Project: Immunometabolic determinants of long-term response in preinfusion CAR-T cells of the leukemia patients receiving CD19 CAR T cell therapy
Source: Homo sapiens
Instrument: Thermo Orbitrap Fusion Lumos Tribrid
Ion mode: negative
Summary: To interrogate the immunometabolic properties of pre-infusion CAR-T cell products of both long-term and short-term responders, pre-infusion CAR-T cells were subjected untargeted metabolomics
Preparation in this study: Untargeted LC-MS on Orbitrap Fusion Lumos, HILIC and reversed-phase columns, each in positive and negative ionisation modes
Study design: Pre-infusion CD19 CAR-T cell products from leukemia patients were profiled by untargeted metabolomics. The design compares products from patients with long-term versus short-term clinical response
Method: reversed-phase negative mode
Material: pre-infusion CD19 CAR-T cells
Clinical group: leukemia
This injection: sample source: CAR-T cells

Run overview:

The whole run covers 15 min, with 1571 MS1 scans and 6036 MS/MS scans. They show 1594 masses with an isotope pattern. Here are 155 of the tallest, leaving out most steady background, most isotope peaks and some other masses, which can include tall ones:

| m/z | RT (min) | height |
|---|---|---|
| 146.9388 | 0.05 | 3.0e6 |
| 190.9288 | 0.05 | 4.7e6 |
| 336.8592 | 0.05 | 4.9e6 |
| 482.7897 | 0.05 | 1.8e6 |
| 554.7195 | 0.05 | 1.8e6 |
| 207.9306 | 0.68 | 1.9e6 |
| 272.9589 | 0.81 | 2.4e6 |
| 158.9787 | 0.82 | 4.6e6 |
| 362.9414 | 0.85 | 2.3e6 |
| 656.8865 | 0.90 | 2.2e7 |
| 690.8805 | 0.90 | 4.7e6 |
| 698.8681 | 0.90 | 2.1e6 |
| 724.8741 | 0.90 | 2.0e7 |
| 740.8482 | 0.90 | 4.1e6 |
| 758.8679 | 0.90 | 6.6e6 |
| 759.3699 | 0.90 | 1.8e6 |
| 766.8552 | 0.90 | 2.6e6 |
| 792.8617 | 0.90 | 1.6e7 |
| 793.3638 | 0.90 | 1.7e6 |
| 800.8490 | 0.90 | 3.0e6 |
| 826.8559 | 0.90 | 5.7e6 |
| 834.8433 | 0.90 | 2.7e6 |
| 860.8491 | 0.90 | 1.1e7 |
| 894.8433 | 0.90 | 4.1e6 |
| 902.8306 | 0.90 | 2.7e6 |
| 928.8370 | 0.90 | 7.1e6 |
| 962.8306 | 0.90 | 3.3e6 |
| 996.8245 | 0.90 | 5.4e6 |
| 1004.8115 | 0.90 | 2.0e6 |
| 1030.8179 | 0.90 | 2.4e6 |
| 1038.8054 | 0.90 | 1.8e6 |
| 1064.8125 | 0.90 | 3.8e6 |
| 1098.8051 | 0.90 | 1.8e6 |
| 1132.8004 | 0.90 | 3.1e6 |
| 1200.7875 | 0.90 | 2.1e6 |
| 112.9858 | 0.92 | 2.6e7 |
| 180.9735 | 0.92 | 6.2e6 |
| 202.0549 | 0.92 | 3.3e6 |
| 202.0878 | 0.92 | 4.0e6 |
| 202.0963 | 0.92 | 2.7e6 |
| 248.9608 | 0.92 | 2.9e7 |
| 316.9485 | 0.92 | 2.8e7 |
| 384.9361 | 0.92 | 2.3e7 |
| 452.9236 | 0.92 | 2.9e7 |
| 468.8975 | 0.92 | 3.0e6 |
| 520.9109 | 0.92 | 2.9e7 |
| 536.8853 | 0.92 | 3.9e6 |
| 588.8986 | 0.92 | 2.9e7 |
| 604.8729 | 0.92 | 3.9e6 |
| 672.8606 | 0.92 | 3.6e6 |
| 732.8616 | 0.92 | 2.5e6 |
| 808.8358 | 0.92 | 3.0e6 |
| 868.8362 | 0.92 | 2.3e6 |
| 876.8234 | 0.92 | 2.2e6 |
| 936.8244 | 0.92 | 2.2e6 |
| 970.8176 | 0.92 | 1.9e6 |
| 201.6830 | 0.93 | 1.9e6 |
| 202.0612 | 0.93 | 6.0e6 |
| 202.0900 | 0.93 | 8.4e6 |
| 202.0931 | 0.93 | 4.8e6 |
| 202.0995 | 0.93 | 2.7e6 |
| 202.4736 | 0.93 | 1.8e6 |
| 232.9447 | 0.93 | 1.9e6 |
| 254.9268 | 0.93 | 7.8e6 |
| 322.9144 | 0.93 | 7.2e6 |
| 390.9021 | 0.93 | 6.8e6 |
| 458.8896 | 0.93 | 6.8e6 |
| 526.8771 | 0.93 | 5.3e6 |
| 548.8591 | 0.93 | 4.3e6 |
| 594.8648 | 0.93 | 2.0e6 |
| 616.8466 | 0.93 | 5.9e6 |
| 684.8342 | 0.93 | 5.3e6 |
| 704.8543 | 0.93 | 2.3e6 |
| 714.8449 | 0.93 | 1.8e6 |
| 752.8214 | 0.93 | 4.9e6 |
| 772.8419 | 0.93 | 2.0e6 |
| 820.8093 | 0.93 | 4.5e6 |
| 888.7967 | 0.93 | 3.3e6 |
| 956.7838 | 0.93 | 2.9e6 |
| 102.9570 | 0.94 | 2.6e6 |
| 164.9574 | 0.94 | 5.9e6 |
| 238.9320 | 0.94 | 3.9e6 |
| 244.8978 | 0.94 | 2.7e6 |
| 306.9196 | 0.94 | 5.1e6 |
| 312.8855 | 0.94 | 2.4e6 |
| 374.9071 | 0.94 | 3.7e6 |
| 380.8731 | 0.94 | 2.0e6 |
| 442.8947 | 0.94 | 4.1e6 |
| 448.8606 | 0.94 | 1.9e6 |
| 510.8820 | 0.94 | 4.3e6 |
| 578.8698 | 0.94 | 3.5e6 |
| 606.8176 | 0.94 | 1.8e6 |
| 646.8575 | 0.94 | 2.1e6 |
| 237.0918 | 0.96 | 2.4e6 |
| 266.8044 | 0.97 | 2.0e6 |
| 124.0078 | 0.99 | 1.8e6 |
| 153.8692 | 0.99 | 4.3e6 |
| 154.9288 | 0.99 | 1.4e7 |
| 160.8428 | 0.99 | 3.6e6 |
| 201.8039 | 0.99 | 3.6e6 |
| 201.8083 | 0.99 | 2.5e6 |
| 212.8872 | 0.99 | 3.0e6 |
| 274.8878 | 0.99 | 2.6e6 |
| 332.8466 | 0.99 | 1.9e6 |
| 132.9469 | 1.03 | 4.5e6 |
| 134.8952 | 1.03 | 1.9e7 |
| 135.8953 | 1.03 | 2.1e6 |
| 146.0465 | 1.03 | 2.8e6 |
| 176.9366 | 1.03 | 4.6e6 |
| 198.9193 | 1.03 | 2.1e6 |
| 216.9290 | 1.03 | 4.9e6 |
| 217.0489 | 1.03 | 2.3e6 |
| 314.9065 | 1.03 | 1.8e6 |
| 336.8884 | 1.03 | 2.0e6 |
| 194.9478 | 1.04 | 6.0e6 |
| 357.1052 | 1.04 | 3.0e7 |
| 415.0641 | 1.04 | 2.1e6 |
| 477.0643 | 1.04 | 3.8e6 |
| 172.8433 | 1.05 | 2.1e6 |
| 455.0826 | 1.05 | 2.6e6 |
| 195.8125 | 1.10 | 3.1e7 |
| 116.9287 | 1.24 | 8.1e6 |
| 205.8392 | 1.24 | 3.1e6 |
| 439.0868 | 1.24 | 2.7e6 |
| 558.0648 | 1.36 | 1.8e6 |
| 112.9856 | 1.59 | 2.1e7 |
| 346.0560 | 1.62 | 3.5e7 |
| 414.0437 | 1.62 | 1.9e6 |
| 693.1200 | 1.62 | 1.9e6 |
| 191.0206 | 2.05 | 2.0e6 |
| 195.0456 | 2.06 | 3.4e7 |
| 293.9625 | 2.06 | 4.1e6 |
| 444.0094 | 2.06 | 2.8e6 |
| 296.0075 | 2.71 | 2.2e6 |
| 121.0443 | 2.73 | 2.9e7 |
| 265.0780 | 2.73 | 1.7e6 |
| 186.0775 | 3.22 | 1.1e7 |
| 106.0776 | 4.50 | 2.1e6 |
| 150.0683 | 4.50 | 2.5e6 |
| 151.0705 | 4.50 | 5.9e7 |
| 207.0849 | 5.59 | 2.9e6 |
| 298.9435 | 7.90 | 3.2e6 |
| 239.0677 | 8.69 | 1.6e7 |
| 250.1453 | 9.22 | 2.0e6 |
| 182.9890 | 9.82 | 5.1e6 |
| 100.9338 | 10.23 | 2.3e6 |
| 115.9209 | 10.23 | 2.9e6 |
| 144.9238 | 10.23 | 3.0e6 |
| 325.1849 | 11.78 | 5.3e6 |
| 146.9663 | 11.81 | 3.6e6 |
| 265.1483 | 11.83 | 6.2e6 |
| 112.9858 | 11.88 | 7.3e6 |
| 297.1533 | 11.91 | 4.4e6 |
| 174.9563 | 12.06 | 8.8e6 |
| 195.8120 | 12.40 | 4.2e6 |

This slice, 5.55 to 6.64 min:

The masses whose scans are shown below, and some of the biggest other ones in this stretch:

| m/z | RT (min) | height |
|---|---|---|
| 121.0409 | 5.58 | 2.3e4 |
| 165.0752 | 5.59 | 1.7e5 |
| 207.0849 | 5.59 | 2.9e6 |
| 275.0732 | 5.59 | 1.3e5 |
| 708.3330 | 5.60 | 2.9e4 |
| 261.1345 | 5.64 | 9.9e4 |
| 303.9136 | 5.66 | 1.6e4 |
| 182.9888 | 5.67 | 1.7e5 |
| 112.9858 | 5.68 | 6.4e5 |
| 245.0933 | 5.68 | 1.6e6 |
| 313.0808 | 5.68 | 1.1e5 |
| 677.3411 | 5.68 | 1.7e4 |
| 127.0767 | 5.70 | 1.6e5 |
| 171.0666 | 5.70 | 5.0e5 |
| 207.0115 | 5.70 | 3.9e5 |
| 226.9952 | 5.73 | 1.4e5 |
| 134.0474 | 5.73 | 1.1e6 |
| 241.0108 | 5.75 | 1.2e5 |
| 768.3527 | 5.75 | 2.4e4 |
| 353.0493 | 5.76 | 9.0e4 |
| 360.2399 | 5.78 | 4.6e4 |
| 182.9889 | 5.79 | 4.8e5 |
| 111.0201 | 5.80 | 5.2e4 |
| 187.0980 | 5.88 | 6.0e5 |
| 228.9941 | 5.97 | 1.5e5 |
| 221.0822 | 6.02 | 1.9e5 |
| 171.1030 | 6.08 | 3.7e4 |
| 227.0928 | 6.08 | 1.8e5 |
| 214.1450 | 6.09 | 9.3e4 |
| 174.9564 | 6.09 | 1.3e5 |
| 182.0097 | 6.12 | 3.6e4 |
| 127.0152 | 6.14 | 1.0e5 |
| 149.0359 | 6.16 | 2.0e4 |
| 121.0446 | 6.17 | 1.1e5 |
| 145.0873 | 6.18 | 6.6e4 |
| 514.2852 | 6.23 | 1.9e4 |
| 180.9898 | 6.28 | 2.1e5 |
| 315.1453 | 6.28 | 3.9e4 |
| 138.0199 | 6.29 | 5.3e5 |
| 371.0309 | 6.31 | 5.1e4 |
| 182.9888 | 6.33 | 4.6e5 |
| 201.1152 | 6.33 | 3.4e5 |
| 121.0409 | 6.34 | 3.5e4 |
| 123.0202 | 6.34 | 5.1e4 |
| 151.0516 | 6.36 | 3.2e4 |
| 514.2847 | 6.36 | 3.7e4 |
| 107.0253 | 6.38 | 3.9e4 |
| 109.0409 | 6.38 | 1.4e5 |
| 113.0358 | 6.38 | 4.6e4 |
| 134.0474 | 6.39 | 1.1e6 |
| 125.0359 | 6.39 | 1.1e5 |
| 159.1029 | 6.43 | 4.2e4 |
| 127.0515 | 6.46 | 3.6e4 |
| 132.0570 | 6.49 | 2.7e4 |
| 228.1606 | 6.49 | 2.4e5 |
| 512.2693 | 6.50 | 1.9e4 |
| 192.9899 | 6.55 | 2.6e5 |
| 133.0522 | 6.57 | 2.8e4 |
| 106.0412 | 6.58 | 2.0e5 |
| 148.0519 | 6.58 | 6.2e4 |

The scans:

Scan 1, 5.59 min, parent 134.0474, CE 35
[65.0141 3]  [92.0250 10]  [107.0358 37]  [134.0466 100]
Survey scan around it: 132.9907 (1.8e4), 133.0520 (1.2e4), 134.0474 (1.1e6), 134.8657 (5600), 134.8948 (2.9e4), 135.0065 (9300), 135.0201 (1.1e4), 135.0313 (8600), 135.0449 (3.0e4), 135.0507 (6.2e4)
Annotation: Adenine, Nc1nc[nH]c2ncnc1-2; C5H5N5, [M-H]-. No standard was run.
Ranked candidates for C5H5N5 [M-H]-:
  Adenine, Nc1nc[nH]c2ncnc1-2 (95%)
  not listed (5%)
Peaks:
  134.0466 precursor
  107.0358 C4H3N4- (HCN lost)
  92.0250 C4H2N3- (CH2N2 lost)
  65.0141 C3HN2- (C2H3N3 lost)

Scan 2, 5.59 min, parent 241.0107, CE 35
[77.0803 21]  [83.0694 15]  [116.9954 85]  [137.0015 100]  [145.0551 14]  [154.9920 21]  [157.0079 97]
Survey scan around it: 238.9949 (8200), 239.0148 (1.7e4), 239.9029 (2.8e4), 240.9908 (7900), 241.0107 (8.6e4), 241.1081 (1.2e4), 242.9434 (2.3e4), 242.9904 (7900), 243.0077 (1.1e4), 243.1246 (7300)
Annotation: The ion is C6H4F7O2-.
Peaks:
  157.0079 C5H2F5- (CH2F2O2 lost)
  154.9920 C5F5-
  137.0015 C5HF4-
  116.9954 C5F3-

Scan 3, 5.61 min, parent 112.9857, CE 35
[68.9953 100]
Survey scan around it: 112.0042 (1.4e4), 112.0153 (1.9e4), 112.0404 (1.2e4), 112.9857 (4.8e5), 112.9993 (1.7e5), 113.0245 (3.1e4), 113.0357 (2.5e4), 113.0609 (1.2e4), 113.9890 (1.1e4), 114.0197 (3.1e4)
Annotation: The ion is C2F3O2-. May be an in-source fragment.
Peaks:
  68.9953 CF3- (CO2 lost)

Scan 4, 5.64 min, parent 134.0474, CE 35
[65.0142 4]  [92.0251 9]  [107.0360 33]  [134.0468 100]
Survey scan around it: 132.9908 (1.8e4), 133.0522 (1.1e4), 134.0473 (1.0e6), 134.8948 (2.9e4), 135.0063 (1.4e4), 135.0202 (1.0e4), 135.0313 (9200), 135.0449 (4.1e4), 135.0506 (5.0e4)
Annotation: Adenine, Nc1nc[nH]c2ncnc1-2; C5H5N5, [M-H]-. No standard was run.
Ranked candidates for C5H5N5 [M-H]-:
  Adenine, Nc1nc[nH]c2ncnc1-2 (95%)
  not listed (5%)
Peaks:
  134.0468 precursor
  107.0360 C4H3N4- (HCN lost)
  92.0251 C4H2N3- (CH2N2 lost)
  65.0142 C3HN2- (C2H3N3 lost)

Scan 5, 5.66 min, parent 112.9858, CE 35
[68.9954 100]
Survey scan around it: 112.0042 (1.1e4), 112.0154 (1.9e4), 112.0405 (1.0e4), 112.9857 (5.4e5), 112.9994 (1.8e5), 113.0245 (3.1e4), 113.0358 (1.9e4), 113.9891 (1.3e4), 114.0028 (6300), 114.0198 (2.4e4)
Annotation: The ion is C2F3O2-. Class: Carboxylic acids and derivatives. May be an in-source fragment.
Peaks:
  68.9954 CF3- (CO2 lost)

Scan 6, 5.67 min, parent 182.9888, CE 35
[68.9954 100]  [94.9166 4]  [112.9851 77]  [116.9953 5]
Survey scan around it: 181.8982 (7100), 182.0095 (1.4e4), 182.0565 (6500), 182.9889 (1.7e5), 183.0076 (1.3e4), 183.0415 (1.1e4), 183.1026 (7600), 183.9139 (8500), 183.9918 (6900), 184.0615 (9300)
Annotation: The ion is C3HF6O2-. Class: Organooxygen compounds.
Peaks:
  112.9851 C2F3O2- (CHF3 lost)
  68.9954 CF3-

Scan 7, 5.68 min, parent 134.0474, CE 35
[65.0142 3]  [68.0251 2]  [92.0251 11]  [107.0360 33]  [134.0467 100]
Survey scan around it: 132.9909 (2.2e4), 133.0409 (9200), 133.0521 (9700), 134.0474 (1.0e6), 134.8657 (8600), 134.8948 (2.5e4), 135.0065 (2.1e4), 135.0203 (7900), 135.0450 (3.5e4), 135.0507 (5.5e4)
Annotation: Adenine, Nc1nc[nH]c2ncnc1-2; C5H5N5, [M-H]-. No standard was run.
Ranked candidates for C5H5N5 [M-H]-:
  Adenine, Nc1nc[nH]c2ncnc1-2 (95%)
  not listed (5%)
Peaks:
  134.0467 precursor
  107.0360 C4H3N4- (HCN lost)
  92.0251 C4H2N3- (CH2N2 lost)
  65.0142 C3HN2- (C2H3N3 lost)

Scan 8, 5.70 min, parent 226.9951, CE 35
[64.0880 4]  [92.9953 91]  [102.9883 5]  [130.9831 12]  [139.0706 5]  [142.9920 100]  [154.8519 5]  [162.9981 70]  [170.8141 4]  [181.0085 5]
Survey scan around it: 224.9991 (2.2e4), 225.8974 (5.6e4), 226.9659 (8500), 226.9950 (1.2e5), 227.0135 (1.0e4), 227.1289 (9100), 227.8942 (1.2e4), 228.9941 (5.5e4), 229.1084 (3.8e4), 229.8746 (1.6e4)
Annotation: The ion is C5H2F7O2-.
Peaks:
  162.9981 C4HF6- (CHFO2 lost)
  142.9920 C4F5- (CH2F2O2 lost)
  92.9953 C3F3-

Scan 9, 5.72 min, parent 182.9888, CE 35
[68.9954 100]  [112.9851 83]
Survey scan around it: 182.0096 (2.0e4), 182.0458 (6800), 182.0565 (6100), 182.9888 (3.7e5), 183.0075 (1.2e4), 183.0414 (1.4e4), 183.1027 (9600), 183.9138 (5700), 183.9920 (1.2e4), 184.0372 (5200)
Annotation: The ion is C3HF6O2-. Class: Organooxygen compounds.
Peaks:
  112.9851 C2F3O2- (CHF3 lost)
  68.9954 CF3-

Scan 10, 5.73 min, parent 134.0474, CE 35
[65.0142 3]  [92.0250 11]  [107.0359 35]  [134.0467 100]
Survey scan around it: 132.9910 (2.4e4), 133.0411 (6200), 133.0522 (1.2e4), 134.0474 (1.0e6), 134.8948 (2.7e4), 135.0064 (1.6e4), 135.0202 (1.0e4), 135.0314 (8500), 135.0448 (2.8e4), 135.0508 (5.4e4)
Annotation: Putatively Adenine (C5H5N5, [M-H]-): Nc1ncnc2[nH]cnc12.
Peaks:
  134.0467 precursor
  107.0359 C4H3N4- (HCN lost)
  92.0250 C4H2N3- (CH2N2 lost)
  65.0142 C3HN2- (C2H3N3 lost)

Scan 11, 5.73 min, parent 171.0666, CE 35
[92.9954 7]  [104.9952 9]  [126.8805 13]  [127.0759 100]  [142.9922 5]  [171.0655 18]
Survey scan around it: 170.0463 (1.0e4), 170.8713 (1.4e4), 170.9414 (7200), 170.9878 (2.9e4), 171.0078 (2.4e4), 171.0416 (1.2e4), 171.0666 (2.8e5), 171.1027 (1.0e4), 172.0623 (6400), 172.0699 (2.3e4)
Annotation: Likely formula C8H12O4 ([M-H]-, ion C8H11O4-).
Ranked candidates for C8H12O4 [M-H]-:
  1,4-Cyclohexanedicarboxylic acid, O=C(O)C1CCC(C(=O)O)CC1 (31%)
  1,3-Cyclohexanedicarboxylic acid, O=C(O)C1CCCC(C(=O)O)C1 (6%)
  cyclohexane-1,1-dicarboxylic acid, O=C(O)C1(C(=O)O)CCCCC1 (5%)
  1,2-Cyclohexanedicarboxylic acid, O=C(O)C1CCCCC1C(=O)O (4%)
  not listed (54%)
Peaks:
  171.0655 precursor
  127.0759 C7H11O2- (CO2 lost)

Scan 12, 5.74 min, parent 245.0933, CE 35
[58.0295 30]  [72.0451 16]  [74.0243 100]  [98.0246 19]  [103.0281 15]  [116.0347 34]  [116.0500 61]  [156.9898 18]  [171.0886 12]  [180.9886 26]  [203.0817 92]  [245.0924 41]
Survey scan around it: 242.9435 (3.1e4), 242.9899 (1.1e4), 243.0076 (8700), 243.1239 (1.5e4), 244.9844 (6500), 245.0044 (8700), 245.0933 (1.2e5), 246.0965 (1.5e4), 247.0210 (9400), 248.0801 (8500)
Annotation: Level 3: C13H14N2O3 | [M-H]- | N-Acetyltryptophan or isomer | CC(O)=NC(Cc1c[nH]c2ccccc12)C(=O)O. Compound class: Organic acids and derivatives / Carboxylic acids and derivatives.
Peaks:
  245.0924 precursor
  203.0817 C11H11N2O2- (C2H2O lost)
  116.0500 C8H6N-
  116.0347 C4H6NO3-
  98.0246 C4H4NO2-
  74.0243 C2H4NO2-
  72.0451 C3H6NO-
  58.0295 C2H4NO-

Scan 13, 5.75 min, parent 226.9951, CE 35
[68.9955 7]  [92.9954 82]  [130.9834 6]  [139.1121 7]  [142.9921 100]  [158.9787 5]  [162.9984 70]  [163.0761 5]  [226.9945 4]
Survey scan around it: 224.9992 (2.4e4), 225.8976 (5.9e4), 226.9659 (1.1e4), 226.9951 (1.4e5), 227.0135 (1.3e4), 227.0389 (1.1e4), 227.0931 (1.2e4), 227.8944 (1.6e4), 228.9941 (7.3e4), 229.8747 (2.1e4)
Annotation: The ion is C5H2F7O2-.
Peaks:
  226.9945 precursor
  162.9984 C4HF6- (CHFO2 lost)
  142.9921 C4F5- (CH2F2O2 lost)
  92.9954 C3F3-
  68.9955 CF3-

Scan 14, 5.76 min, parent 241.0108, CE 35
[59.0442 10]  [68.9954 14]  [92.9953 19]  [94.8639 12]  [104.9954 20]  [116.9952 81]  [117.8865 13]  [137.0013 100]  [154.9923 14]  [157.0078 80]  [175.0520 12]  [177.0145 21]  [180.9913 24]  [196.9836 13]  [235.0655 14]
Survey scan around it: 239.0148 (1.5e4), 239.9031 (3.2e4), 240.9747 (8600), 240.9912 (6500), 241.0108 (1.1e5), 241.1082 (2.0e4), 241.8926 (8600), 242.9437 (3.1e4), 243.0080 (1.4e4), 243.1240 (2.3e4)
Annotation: The ion is C6H4F7O2-.
Peaks:
  196.9836 C4F7O- (C2H4O lost)
  177.0145 C5H3F6- (CHFO2 lost)
  157.0078 C5H2F5- (CH2F2O2 lost)
  137.0013 C5HF4-
  116.9952 C5F3-
  104.9954 C4F3-
  92.9953 C3F3-
  68.9954 CF3-

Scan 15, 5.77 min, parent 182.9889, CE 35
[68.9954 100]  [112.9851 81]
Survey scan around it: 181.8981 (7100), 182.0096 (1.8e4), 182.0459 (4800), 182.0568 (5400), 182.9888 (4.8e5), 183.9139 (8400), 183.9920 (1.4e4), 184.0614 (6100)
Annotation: The ion is C3HF6O2-. Class: Organooxygen compounds.
Peaks:
  112.9851 C2F3O2- (CHF3 lost)
  68.9954 CF3-

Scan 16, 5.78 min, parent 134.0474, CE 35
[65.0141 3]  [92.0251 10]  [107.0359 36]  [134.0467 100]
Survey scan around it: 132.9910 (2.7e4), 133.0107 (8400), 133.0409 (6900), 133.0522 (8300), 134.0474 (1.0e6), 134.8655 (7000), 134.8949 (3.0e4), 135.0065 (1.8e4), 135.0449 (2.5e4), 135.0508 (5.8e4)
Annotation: Adenine, Nc1nc[nH]c2ncnc1-2; C5H5N5, [M-H]-. No standard was run.
Ranked candidates for C5H5N5 [M-H]-:
  Adenine, Nc1nc[nH]c2ncnc1-2 (95%)
  not listed (5%)
Peaks:
  134.0467 precursor
  107.0359 C4H3N4- (HCN lost)
  92.0251 C4H2N3- (CH2N2 lost)
  65.0141 C3HN2- (C2H3N3 lost)

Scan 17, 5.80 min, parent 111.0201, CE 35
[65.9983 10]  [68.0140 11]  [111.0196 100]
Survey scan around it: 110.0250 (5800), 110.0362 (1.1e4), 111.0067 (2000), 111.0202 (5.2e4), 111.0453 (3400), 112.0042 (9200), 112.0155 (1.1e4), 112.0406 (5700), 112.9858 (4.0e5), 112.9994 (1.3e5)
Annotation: Likely formula C4H4N2O2 ([M-H]-, ion C4H3N2O2-).
Ranked candidates for C4H4N2O2 [M-H]-:
  Uracil, O=c1cc[nH]c(=O)[nH]1 (7%)
  Cellocidin, NC(=O)C#CC(N)=O (5%)
  3-cyano-2-oxopropanamide, N#CCC(=O)C(N)=O (4%)
  4-hydroxy-1H-pyrimidin-6-one, O=c1cc(O)nc[nH]1 (4%)
  not listed (80%)
Peaks:
  111.0196 precursor
  68.0140 C3H2NO- (HNCO lost)
  65.9983 C3NO- (CH3NO lost)

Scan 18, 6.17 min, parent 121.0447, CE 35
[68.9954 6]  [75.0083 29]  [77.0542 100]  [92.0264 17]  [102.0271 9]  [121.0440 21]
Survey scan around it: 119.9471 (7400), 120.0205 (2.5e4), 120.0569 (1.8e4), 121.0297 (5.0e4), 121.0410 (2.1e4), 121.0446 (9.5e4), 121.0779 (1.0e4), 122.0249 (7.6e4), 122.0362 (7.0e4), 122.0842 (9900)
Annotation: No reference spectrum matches. No formula scored well. Neutral losses: CO2 to 77.0542. The spectrum may be mixed.

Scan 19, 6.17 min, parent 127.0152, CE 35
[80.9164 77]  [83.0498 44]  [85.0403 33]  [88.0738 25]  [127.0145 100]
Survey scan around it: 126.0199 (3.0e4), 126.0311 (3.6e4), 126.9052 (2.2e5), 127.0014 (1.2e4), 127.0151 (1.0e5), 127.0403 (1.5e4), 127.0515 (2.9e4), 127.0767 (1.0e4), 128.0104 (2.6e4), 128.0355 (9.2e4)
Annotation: The ion is C4H3N2O3-. A better scan would help confirm this. The spectrum may be mixed.

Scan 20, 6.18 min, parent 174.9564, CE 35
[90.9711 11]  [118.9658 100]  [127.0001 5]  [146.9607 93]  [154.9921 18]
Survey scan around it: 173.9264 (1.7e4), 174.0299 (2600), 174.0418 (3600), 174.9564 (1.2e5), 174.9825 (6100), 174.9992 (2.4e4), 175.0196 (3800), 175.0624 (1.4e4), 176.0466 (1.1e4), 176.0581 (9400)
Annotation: Likely calcium adduct ion: CaC3H3O6-.

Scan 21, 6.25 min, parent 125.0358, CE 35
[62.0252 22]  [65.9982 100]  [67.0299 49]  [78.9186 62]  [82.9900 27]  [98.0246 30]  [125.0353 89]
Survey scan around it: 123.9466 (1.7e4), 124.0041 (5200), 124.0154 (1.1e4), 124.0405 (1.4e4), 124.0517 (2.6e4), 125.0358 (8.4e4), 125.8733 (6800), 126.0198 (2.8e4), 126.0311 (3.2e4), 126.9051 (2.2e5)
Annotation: Likely formula C5H6N2O2 ([M-H]-, ion C5H5N2O2-). A better scan would help confirm this.
Ranked candidates for C5H6N2O2 [M-H]-:
  1-Imidazoleacetic acid, O=C(O)Cn1ccnc1 (38%)
  N-(2-methyl-1,3-oxazol-5-yl)formamide, Cc1ncc(NC=O)o1 (10%)
  not listed (52%)
Peaks:
  125.0353 precursor
  98.0246 C4H4NO2- (HCN lost)
  67.0299 C3H3N2- (C2H2O2 lost)
  65.9982 C3NO- (C2H5NO lost)

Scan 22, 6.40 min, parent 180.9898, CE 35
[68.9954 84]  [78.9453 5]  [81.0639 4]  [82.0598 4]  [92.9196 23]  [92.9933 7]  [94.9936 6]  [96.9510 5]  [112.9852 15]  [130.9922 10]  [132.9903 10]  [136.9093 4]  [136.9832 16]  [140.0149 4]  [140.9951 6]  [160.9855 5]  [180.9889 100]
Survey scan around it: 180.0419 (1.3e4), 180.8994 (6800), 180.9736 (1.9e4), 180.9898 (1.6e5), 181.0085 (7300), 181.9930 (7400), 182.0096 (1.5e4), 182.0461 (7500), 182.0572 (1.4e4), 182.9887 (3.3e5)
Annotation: The ion is C4F7-. Another ion of the same compound would help confirm this.
Peaks:
  180.9889 precursor
  130.9922 C3F5- (CF2 lost)
  68.9954 CF3-

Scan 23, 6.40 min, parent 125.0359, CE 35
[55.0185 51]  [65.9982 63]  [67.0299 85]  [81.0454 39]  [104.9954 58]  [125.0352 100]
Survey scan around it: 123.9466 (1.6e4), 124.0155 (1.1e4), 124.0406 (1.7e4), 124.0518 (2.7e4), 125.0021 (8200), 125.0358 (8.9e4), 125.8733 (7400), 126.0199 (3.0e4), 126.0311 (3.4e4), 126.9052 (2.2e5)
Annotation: Likely formula C5H6N2O2 ([M-H]-, ion C5H5N2O2-).
Ranked candidates for C5H6N2O2 [M-H]-:
  1-Imidazoleacetic acid, O=C(O)Cn1ccnc1 (48%)
  5-prop-1-en-2-yl-3H-1,3,4-oxadiazol-2-one, C=C(C)c1n[nH]c(=O)o1 (6%)
  N-(4-methyl-1,3-oxazol-5-yl)formamide, Cc1ncoc1NC=O (5%)
  not listed (41%)
Peaks:
  125.0352 precursor
  81.0454 C4H5N2- (CO2 lost)
  67.0299 C3H3N2- (C2H2O2 lost)
  65.9982 C3NO- (C2H5NO lost)
  55.0185 C3H3O- (C2H2N2O lost)

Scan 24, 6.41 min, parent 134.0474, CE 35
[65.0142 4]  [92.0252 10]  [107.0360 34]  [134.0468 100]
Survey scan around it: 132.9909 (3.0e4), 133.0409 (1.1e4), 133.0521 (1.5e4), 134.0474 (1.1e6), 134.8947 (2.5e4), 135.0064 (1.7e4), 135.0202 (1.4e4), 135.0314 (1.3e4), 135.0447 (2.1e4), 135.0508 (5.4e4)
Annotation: Adenine, Nc1nc[nH]c2ncnc1-2; C5H5N5, [M-H]-. No standard was run.
Ranked candidates for C5H5N5 [M-H]-:
  Adenine, Nc1nc[nH]c2ncnc1-2 (95%)
  not listed (5%)
Peaks:
  134.0468 precursor
  107.0360 C4H3N4- (HCN lost)
  92.0252 C4H2N3- (CH2N2 lost)
  65.0142 C3HN2- (C2H3N3 lost)

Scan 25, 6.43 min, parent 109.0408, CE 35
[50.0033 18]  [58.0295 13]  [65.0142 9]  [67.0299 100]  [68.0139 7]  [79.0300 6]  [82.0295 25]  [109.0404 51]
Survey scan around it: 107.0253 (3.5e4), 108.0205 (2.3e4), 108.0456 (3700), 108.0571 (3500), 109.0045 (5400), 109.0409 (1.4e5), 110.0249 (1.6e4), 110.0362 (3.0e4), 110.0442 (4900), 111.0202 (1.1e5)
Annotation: Likely formula C5H6N2O ([M-H]-, ion C5H5N2O-).
Ranked candidates for C5H6N2O [M-H]-:
  N-[(Z)-2-cyanoethenyl]acetamide, CC(=O)NC=CC#N (48%)
  N-(1-cyanoethenyl)acetamide, C=C(C#N)NC(C)=O (8%)
  not listed (44%)
Peaks:
  109.0404 precursor
  82.0295 C4H4NO- (HCN lost)
  79.0300 C4H3N2- (CH2O lost)
  68.0139 C3H2NO- (C2H3N lost)
  67.0299 C3H3N2- (C2H2O lost)
  65.0142 C3HN2- (C2H4O lost)
  50.0033 C3N- (C2H5NO lost)

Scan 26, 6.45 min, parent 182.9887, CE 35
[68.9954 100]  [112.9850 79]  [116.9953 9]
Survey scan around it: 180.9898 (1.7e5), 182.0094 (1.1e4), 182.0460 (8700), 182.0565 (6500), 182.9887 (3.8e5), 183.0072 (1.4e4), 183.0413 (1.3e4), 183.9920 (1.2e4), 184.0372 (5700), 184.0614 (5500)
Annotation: The ion is C3HF6O2-. Class: Organooxygen compounds.
Peaks:
  112.9850 C2F3O2- (CHF3 lost)
  68.9954 CF3-

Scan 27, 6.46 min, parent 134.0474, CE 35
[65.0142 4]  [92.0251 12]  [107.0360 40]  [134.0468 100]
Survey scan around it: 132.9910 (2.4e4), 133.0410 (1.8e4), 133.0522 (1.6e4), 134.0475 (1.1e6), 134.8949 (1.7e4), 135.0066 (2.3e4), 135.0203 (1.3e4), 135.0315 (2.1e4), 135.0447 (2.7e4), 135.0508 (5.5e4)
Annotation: Neutral formula C5H5N5 ([M-H]-); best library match Adenine, SMILES Nc1ncnc2[nH]cnc12. Regioisomers cannot be ruled out by MS2. (Organoheterocyclic compounds > Imidazopyrimidines).
Peaks:
  134.0468 precursor
  107.0360 C4H3N4- (HCN lost)
  92.0251 C4H2N3- (CH2N2 lost)
  65.0142 C3HN2- (C2H3N3 lost)

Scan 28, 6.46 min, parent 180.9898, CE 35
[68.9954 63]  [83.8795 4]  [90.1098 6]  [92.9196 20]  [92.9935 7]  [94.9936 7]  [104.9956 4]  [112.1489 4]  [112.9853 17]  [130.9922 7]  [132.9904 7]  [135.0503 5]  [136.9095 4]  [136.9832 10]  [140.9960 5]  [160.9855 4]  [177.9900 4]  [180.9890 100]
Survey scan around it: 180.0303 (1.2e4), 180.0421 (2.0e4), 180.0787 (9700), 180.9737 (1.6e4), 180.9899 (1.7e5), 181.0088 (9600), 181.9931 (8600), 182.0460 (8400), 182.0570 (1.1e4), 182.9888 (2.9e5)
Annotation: The ion is C4F7-. Another ion of the same compound would help confirm this.
Peaks:
  180.9890 precursor
  130.9922 C3F5- (CF2 lost)
  68.9954 CF3-

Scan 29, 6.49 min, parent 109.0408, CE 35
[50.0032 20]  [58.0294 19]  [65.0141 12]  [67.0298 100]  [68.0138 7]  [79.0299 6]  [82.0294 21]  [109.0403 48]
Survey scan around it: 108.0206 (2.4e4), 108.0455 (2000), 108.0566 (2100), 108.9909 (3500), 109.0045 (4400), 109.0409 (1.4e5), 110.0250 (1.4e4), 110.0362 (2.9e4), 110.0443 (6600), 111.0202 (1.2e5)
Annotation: Likely formula C5H6N2O ([M-H]-, ion C5H5N2O-).
Ranked candidates for C5H6N2O [M-H]-:
  N-[(Z)-2-cyanoethenyl]acetamide, CC(=O)NC=CC#N (31%)
  N-(1-cyanoethenyl)acetamide, C=C(C#N)NC(C)=O (12%)
  1-Acetylimidazole, CC(=O)n1ccnc1 (4%)
  not listed (53%)
Peaks:
  109.0403 precursor
  82.0294 C4H4NO- (HCN lost)
  79.0299 C4H3N2- (CH2O lost)
  68.0138 C3H2NO- (C2H3N lost)
  67.0298 C3H3N2- (C2H2O lost)
  65.0141 C3HN2- (C2H4O lost)
  50.0032 C3N- (C2H5NO lost)

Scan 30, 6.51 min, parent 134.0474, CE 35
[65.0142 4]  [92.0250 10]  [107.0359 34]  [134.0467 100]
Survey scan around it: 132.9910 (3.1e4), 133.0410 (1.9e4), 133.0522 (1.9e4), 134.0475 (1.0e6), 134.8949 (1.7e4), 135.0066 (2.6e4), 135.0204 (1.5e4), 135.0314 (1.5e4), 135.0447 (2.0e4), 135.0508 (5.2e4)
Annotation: Adenine, Nc1nc[nH]c2ncnc1-2; C5H5N5, [M-H]-. No standard was run.
Ranked candidates for C5H5N5 [M-H]-:
  Adenine, Nc1nc[nH]c2ncnc1-2 (95%)
  not listed (5%)
Peaks:
  134.0467 precursor
  107.0359 C4H3N4- (HCN lost)
  92.0250 C4H2N3- (CH2N2 lost)
  65.0142 C3HN2- (C2H3N3 lost)

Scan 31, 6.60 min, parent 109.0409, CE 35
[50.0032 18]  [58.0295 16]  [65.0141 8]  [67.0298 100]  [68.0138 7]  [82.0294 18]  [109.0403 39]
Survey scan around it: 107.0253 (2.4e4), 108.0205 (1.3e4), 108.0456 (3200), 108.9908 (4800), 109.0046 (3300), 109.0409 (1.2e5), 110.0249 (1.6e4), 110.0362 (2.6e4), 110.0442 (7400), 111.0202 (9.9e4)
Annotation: Likely formula C5H6N2O ([M-H]-, ion C5H5N2O-).
Ranked candidates for C5H6N2O [M-H]-:
  N-[(Z)-2-cyanoethenyl]acetamide, CC(=O)NC=CC#N (31%)
  N-(1-cyanoethenyl)acetamide, C=C(C#N)NC(C)=O (12%)
  1-Acetylimidazole, CC(=O)n1ccnc1 (4%)
  not listed (53%)
Peaks:
  109.0403 precursor
  82.0294 C4H4NO- (HCN lost)
  68.0138 C3H2NO- (C2H3N lost)
  67.0298 C3H3N2- (C2H2O lost)
  65.0141 C3HN2- (C2H4O lost)
  50.0032 C3N- (C2H5NO lost)

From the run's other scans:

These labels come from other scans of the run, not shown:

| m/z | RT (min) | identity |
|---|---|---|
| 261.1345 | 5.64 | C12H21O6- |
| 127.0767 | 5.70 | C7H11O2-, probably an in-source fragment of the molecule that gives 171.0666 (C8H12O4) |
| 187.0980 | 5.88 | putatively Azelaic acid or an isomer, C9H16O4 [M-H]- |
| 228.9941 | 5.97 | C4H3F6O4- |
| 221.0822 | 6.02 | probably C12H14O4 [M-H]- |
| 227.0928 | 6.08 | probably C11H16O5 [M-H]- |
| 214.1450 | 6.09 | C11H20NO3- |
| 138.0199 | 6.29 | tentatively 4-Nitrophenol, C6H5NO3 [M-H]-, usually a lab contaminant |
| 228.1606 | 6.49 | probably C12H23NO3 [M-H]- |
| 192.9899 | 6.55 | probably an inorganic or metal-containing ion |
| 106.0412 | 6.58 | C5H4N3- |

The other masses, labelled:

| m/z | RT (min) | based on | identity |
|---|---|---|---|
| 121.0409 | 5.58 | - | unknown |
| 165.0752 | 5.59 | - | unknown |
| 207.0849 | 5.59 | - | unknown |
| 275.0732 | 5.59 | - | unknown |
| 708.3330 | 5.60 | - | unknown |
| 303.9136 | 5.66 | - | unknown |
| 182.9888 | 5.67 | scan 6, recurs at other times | C3HF6O2- (perhaps background, or a peak's tail) |
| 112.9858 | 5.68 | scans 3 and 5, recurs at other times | C2F3O2- (perhaps background, or a peak's tail) |
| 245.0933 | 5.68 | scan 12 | tentatively N-Acetyltryptophan or an isomer, C13H14N2O3 [M-H]- |
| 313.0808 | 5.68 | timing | probably [M-H+HCOONa]- of the molecule that gives 245.0933 (tentatively N-Acetyltryptophan or an isomer) |
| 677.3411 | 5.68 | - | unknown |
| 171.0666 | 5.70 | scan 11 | probably C8H12O4 [M-H]- |
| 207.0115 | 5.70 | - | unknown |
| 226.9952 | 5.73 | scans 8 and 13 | C5H2F7O2- |
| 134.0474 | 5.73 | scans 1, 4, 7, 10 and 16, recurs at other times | Adenine, C5H5N5 [M-H]- (perhaps background, or a peak's tail) |
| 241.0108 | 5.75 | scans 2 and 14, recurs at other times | C6H4F7O2- (perhaps background, or a peak's tail) |
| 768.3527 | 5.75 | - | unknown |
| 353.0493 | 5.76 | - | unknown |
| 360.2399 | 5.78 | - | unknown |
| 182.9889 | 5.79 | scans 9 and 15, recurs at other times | C3HF6O2- (perhaps background, or a peak's tail) |
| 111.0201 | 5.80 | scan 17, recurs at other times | probably C4H4N2O2 [M-H]- (perhaps background, or a peak's tail) |
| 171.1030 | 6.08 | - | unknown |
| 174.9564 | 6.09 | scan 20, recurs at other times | probably a calcium adduct ion (perhaps background, or a peak's tail) |
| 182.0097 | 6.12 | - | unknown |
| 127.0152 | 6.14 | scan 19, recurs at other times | probably C4H3N2O3- (the spectrum may be mixed) (perhaps background, or a peak's tail) |
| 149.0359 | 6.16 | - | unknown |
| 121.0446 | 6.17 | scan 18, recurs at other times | unknown (perhaps background, or a peak's tail) |
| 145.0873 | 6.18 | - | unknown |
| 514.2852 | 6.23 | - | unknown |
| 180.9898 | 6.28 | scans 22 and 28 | probably C4F7- |
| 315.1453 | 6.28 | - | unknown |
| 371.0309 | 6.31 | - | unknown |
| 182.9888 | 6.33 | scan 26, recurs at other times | C3HF6O2- (perhaps background, or a peak's tail) |
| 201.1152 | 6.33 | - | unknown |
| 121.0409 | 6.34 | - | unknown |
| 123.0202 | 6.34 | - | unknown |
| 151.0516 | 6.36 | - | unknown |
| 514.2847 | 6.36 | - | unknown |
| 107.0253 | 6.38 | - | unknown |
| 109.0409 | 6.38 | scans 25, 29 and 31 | probably C5H6N2O [M-H]- |
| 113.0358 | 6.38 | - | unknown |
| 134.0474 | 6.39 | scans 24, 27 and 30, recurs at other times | Adenine, C5H5N5 [M-H]- (perhaps background, or a peak's tail) |
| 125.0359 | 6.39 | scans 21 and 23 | probably C5H6N2O2 [M-H]- |
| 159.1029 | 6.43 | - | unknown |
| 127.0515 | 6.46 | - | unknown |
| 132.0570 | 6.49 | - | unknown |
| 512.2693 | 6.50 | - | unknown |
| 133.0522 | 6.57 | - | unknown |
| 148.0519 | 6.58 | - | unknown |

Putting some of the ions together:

- At 5.68 min, 2 masses probably come from one molecule, tentatively N-Acetyltryptophan or an isomer (C13H14N2O3): 245.0933 [M-H]- and 313.0808 [M-H+HCOONa]-.
- At 5.70 min, 2 masses probably come from one molecule, C8H12O4: 171.0666 [M-H]- and 127.0767 fragment.